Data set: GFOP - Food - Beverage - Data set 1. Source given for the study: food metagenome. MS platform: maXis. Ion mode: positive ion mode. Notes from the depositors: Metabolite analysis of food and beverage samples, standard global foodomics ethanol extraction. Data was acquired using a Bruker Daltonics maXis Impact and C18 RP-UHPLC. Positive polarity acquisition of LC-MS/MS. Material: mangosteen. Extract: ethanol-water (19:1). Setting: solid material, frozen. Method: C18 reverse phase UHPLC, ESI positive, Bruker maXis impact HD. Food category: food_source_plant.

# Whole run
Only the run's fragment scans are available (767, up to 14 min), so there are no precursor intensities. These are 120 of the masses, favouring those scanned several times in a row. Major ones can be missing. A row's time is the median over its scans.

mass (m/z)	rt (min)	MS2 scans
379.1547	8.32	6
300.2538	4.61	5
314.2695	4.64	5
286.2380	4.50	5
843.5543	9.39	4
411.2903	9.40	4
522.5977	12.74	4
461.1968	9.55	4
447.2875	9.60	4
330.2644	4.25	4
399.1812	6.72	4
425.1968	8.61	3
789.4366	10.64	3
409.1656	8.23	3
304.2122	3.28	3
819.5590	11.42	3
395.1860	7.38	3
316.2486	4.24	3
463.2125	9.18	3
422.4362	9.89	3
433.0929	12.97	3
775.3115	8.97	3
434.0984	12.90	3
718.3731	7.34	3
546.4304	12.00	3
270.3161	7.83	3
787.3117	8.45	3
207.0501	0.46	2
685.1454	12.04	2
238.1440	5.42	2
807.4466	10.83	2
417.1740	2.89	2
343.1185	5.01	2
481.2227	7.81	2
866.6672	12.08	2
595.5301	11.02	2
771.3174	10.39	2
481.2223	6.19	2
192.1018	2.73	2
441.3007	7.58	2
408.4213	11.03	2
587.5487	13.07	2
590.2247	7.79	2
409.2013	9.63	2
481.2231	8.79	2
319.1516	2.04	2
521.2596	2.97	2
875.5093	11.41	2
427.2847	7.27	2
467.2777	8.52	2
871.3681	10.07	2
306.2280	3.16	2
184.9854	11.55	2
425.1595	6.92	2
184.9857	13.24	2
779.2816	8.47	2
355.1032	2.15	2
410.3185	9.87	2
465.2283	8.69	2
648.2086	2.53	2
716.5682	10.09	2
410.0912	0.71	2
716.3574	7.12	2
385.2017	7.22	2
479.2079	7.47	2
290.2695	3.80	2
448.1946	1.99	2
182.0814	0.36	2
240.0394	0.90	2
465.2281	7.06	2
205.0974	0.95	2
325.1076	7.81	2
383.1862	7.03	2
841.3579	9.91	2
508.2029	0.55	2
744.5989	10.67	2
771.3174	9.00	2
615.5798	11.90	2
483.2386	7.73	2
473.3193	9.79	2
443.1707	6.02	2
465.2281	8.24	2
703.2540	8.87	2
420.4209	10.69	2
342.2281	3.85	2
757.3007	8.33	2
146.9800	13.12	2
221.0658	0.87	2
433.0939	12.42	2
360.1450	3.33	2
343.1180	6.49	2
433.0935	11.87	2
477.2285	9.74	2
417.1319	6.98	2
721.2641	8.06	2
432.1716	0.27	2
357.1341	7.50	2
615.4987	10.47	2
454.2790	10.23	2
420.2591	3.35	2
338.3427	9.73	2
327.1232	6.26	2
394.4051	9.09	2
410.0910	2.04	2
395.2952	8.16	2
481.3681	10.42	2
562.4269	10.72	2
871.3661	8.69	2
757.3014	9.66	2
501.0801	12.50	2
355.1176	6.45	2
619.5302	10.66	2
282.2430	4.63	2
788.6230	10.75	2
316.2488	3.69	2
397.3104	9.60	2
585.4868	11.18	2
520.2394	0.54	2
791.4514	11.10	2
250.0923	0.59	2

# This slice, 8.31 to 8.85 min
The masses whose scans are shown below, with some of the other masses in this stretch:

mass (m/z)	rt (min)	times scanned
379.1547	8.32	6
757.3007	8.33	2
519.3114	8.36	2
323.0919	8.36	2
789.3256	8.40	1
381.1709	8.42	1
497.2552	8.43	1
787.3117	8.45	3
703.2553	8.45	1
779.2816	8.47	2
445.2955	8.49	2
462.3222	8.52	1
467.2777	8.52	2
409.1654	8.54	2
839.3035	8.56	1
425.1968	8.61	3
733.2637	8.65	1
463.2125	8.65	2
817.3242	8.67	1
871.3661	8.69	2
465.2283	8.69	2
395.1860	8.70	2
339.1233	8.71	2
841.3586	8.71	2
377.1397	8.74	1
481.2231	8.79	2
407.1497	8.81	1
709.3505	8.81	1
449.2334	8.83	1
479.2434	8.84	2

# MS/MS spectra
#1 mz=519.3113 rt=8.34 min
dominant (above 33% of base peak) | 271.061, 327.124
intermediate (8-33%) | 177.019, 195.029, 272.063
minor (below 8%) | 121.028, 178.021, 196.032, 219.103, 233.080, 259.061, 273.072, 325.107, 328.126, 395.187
C33H43O5+; most likely C33H42O5 as [M+H]+. No structure assigned.
Peaks: 177.019: C9H5O4+; 195.029: C9H7O5+; 271.061: C15H11O5+; 327.124: C19H19O5+

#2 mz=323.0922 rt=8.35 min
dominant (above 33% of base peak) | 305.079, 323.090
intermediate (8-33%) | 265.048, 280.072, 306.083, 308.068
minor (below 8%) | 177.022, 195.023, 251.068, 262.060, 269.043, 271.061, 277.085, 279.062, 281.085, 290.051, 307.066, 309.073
C19H15O5+; most likely C19H14O5 as [M+H]+. No structure assigned.

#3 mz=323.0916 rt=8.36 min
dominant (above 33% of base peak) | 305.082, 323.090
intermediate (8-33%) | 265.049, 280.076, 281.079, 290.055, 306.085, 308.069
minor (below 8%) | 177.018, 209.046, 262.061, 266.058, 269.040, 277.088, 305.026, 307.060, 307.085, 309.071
C19H15O5+; most likely C19H14O5 as [M+H]+. No structure assigned.
Peaks: 177.018: C9H5O4+; 265.049: C16H9O4+; 305.082: C19H13O4+; 307.060: C18H11O5+; 308.069: C18H12O5+•; 323.090: precursor

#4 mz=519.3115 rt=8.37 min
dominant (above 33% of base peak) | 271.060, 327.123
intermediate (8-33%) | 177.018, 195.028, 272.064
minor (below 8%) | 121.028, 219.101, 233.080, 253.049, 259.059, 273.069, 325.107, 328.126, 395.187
C33H43O5+; most likely C33H42O5 as [M+H]+. No structure assigned.
Peaks: 121.028: C7H5O2+; 177.018: C9H5O4+; 195.028: C9H7O5+; 233.080: C13H13O4+; 271.060: C15H11O5+; 327.123: C19H19O5+

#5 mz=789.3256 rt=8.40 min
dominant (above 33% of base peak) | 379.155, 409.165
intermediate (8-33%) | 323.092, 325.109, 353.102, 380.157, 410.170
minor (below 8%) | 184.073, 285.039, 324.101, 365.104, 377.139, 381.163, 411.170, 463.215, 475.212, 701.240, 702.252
Best ion formula, uncertain: C35H49N8O11S+.

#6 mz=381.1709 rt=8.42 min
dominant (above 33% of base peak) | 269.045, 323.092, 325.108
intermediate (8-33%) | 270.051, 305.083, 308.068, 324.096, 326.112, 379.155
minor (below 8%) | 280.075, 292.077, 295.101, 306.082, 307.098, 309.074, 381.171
C23H25O5+; most likely C23H24O5 as [M+H]+. No structure assigned.
Peaks: 269.045: C15H9O5+; 307.098: C19H15O4+; 323.092: C19H15O5+; 325.108: C19H17O5+; 381.171: precursor

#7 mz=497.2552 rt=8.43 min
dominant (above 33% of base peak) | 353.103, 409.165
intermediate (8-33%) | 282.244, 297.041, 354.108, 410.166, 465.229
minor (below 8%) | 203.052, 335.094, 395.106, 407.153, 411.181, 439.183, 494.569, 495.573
Formula candidates: C30H33N4O3+ 0.08.

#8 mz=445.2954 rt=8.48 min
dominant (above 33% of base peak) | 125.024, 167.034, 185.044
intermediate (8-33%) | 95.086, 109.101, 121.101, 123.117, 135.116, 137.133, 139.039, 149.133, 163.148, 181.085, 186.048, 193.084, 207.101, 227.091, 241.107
C27H41O5+; most likely C27H40O5 as [M+H]+. No structure assigned. Class: Prenol lipids.
Peaks: 95.086: C7H11+; 109.101: C8H13+; 121.101: C9H13+; 123.117: C9H15+; 125.024: C6H5O3+; 135.116: C10H15+; 137.133: C10H17+; 139.039: C7H7O3+; 149.133: C11H17+; 163.148: C12H19+; 167.034: C8H7O4+; 185.044: C8H9O5+; 207.101: C12H15O3+; 227.091: C11H15O5+; 241.107: C12H17O5+

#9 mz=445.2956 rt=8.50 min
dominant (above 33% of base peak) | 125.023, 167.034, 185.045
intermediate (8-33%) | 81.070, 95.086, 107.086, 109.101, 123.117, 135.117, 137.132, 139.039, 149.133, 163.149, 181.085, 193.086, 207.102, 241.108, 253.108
C27H41O5+; most likely C27H40O5 as [M+H]+. No structure assigned. Class: Prenol lipids.
Peaks: 81.070: C6H9+; 95.086: C7H11+; 107.086: C8H11+; 109.101: C8H13+; 123.117: C9H15+; 125.023: C6H5O3+; 135.117: C10H15+; 137.132: C10H17+; 139.039: C7H7O3+; 149.133: C11H17+; 163.149: C12H19+; 167.034: C8H7O4+; 185.045: C8H9O5+; 193.086: C11H13O3+; 207.102: C12H15O3+; 241.108: C12H17O5+

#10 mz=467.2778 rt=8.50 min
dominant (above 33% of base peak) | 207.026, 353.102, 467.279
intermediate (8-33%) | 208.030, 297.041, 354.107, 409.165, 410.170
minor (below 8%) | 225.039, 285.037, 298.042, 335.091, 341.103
Elutes with scan 8, and together they fit one molecule, C27H40O5, as [M+H]+ there and [M+Na]+ here. So this ion is probably C27H40NaO5+.
Peaks: 207.026: C8H8NaO5+; 467.279: precursor

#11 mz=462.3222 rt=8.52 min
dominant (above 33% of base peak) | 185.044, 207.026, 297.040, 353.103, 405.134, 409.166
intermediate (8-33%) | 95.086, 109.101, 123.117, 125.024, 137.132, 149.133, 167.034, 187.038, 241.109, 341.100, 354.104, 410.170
Appears at about the same time as scan 8, and together they fit one molecule, C27H40O5, as [M+H]+ there and [M+NH4]+ here. That would make the ion C27H44NO5+.

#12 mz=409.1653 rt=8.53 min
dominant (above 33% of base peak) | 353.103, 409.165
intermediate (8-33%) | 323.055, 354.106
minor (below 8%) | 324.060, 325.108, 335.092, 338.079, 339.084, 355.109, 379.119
Composition C24H25O6+; not identified further.
Peaks: 323.055: C18H11O6+; 335.092: C20H15O5+; 353.103: C20H17O6+; 409.165: precursor

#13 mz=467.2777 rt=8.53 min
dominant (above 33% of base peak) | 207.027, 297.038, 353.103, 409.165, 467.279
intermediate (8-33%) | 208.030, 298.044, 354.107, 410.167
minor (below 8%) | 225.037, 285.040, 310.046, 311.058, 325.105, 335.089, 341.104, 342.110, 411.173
Elutes with scan 8, and the two masses fit one molecule, C27H40O5, as [M+H]+ there and [M+Na]+ here. That would make the ion C27H40NaO5+.

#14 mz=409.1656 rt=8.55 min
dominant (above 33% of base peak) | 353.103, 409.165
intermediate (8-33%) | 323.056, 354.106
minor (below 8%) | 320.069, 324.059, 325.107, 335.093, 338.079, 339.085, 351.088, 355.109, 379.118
Composition C24H25O6+; not identified further.
Peaks: 323.056: C18H11O6+; 335.093: C20H15O5+; 353.103: C20H17O6+; 409.165: precursor

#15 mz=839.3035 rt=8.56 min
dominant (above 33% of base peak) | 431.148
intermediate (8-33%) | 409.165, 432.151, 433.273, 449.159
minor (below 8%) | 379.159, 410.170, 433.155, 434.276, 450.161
C48H48NaO12+; most likely C24H24O6 as [2M+Na]+. No structure assigned. Another ion of the same compound would help confirm this.
Peaks: 409.165: C24H25O6+

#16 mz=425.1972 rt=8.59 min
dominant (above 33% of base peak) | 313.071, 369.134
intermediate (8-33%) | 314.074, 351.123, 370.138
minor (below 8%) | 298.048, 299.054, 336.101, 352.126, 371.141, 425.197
Likely beta-Mangostin, COc1cc2oc3cc(O)c(OC)c(CC=C(C)C)c3c(=O)c2c(O)c1CC=C(C)C or a close isomer (C25H28O6, [M+H]+). Class: Benzopyrans.
Candidates for C25H28O6 [M+H]+, with the chance of each: beta-Mangostin, COc1cc2oc3cc(O)c(OC)c(CC=C(C)C)c3c(=O)c2c(O)c1CC=C(C)C, p=0.20; Cowaxanthone B, COc1cc2oc3cc(O)c(CC=C(C)C)c(O)c3c(=O)c2c(CC=C(C)C)c1OC, p=0.05; not listed, p=0.75
Peaks: 313.071: C17H13O6+; 351.123: C21H19O5+; 369.134: C21H21O6+; 425.197: precursor

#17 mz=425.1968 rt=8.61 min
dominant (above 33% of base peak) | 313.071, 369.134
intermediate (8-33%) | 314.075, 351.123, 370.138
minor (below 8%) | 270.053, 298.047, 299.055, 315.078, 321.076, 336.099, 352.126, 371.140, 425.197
Likely beta-Mangostin, COc1cc2oc3cc(O)c(OC)c(CC=C(C)C)c3c(=O)c2c(O)c1CC=C(C)C or a close isomer (C25H28O6, [M+H]+).
Candidates for C25H28O6 [M+H]+, with the chance of each: beta-Mangostin, COc1cc2oc3cc(O)c(OC)c(CC=C(C)C)c3c(=O)c2c(O)c1CC=C(C)C, p=0.19; Cowaxanthone B, COc1cc2oc3cc(O)c(CC=C(C)C)c(O)c3c(=O)c2c(CC=C(C)C)c1OC, p=0.05; not listed, p=0.76
Peaks: 313.071: C17H13O6+; 351.123: C21H19O5+; 369.134: C21H21O6+; 425.197: precursor

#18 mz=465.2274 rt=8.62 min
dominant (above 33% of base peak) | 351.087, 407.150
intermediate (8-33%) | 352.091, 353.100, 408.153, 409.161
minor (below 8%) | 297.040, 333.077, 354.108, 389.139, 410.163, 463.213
Formula candidates: C28H33O6+ 0.82. Under C28H33O6+: fragment formulas: 407.150 C24H23O6+, 351.087 C20H15O6+.

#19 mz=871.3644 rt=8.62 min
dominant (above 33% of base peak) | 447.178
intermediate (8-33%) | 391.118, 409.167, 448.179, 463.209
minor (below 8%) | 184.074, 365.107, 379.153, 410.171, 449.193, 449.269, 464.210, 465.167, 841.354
Appears at about the same time as scan 16, and the two masses fit one molecule, C25H28O6, as [M+H]+ there and [2M+Na]+ here. Tentatively beta-Mangostin, COc1cc2oc3cc(O)c(OC)c(CC=C(C)C)c3c(=O)c2c(O)c1CC=C(C)C or a related isomer (C25H28O6, [2M+Na]+). Another ion of the same compound would help confirm this.
Peaks: 391.118: C23H19O6+; 409.167: C15H30NaO11+; 447.178: C25H28NaO6+; 449.193: C25H30NaO6+; 449.269: C29H37O4+; 463.209: C26H32NaO6+

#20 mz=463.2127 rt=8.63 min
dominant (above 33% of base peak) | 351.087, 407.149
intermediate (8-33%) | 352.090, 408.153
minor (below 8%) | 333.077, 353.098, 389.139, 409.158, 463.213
C28H31O6+; most likely C28H30O6 as [M+H]+. No structure assigned.
Peaks: 351.087: C20H15O6+; 389.139: C24H21O5+; 407.149: C24H23O6+; 463.213: precursor

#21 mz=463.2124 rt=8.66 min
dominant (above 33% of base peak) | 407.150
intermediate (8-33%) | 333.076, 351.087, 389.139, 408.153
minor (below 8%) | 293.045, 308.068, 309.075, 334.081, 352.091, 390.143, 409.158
C28H31O6+; most likely C28H30O6 as [M+H]+. No structure assigned.
Peaks: 333.076: C20H13O5+; 351.087: C20H15O6+; 389.139: C24H21O5+; 407.150: C24H23O6+

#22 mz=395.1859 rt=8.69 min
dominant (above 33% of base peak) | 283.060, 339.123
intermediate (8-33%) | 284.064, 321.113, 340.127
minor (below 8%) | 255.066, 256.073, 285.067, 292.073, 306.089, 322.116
C24H27O5+; most likely C24H26O5 as [M+H]+. No structure assigned. Class: Benzopyrans.
Peaks: 283.060: C16H11O5+; 321.113: C20H17O4+; 339.123: C20H19O5+

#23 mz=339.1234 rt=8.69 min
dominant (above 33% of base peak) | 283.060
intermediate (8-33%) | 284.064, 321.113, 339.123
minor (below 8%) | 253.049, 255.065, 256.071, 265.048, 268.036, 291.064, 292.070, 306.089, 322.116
Composition C20H19O5+; not identified further.
Peaks: 253.049: C15H9O4+; 255.065: C15H11O4+; 283.060: C16H11O5+; 321.113: C20H17O4+; 339.123: precursor

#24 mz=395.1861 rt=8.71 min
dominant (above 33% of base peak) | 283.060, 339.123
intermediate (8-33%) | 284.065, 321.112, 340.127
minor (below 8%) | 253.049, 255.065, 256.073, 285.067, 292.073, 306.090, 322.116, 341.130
Composition C24H27O5+; not identified further.
Peaks: 283.060: C16H11O5+; 321.112: C20H17O4+; 339.123: C20H19O5+

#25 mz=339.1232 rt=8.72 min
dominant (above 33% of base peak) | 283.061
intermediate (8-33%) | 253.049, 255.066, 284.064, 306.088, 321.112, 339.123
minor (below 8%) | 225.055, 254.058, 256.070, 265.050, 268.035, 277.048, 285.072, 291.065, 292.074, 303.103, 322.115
Composition C20H19O5+; not identified further.
Peaks: 253.049: C15H9O4+; 255.066: C15H11O4+; 265.050: C16H9O4+; 283.061: C16H11O5+; 321.112: C20H17O4+; 339.123: precursor

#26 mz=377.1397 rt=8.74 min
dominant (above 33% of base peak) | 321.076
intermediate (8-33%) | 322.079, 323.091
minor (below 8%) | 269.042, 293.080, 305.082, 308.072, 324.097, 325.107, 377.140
Best ion formula, uncertain: C23H21O5+.
Peaks: 321.076: C19H13O5+; 323.091: C19H15O5+; 377.140: precursor

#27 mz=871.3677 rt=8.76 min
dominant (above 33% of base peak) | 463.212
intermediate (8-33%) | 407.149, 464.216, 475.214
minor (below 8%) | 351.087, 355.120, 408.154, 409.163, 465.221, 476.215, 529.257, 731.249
Elutes with scan 16, and together they fit one molecule, C25H28O6, as [M+H]+ there and [2M+Na]+ here. Without that clue: Best ion formula, uncertain: C52H55O12+.
Peaks: 407.149: C24H23O6+; 409.163: C24H25O6+; 463.212: C28H31O6+

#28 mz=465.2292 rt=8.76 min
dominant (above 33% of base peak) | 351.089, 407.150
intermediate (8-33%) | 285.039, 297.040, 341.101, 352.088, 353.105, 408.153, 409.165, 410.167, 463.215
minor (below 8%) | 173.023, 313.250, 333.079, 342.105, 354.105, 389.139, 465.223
Best ion formula, uncertain: C28H33O6+. Possibly formed in the source.
Peaks: 285.039: C15H9O6+; 297.040: C16H9O6+; 341.101: C19H17O6+; 407.150: C24H23O6+; 409.165: C24H25O6+; 465.223: precursor

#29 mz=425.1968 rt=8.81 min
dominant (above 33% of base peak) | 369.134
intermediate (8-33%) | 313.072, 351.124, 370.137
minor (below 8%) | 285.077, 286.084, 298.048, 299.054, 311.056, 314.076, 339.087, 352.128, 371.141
Composition C25H29O6+; not identified further. Class: Benzopyrans.
Peaks: 311.056: C17H11O6+; 313.072: C17H13O6+; 351.124: C21H19O5+; 369.134: C21H21O6+

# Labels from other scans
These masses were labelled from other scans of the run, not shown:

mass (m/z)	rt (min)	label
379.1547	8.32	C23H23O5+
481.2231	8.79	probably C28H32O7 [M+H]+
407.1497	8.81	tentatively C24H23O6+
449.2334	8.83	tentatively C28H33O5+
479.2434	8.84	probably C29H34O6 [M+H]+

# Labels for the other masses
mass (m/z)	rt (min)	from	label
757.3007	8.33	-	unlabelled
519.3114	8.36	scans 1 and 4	probably C33H42O5 [M+H]+
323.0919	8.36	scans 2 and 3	probably C19H14O5 [M+H]+
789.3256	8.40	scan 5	tentatively C35H49N8O11S+
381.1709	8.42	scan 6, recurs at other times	probably C23H24O5 [M+H]+ (perhaps background, or a peak's tail)
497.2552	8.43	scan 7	unlabelled
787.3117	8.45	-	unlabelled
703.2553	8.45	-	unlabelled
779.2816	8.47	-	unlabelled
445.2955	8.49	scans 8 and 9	probably C27H40O5 [M+H]+
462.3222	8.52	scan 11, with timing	probably [M+NH4]+ of the molecule that gives 445.2955 (C27H40O5)
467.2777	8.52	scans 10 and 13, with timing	probably [M+Na]+ of the molecule that gives 445.2955 (C27H40O5)
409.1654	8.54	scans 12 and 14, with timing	probably [M+H]+ of the molecule that gives 839.3035 (C24H24O6)
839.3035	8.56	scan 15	probably C24H24O6 [2M+Na]+
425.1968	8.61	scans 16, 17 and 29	likely beta-Mangostin or an isomer, C25H28O6 [M+H]+
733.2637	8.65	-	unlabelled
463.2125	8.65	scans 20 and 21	probably C28H30O6 [M+H]+
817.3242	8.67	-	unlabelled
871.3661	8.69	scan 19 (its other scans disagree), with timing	probably [2M+Na]+ of the molecule that gives 425.1968 (likely beta-Mangostin or an isomer)
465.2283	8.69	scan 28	tentatively C28H33O6+
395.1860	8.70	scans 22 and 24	probably C24H26O5 [M+H]+
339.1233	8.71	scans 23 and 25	C20H19O5+
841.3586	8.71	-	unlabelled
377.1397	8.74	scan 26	tentatively C23H21O5+
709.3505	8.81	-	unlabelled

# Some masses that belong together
- At 8.49 min, 3 masses probably come from one molecule, C27H40O5: 445.2955 [M+H]+, 467.2777 [M+Na]+ and 462.3222 [M+NH4]+.
- At 8.56 min, 2 masses probably come from one molecule, C24H24O6: 839.3035 [2M+Na]+ and 409.1654 [M+H]+.
- At 8.61 min, 2 masses probably come from one molecule, likely beta-Mangostin or an isomer (C25H28O6): 425.1968 [M+H]+ and 871.3661 [2M+Na]+.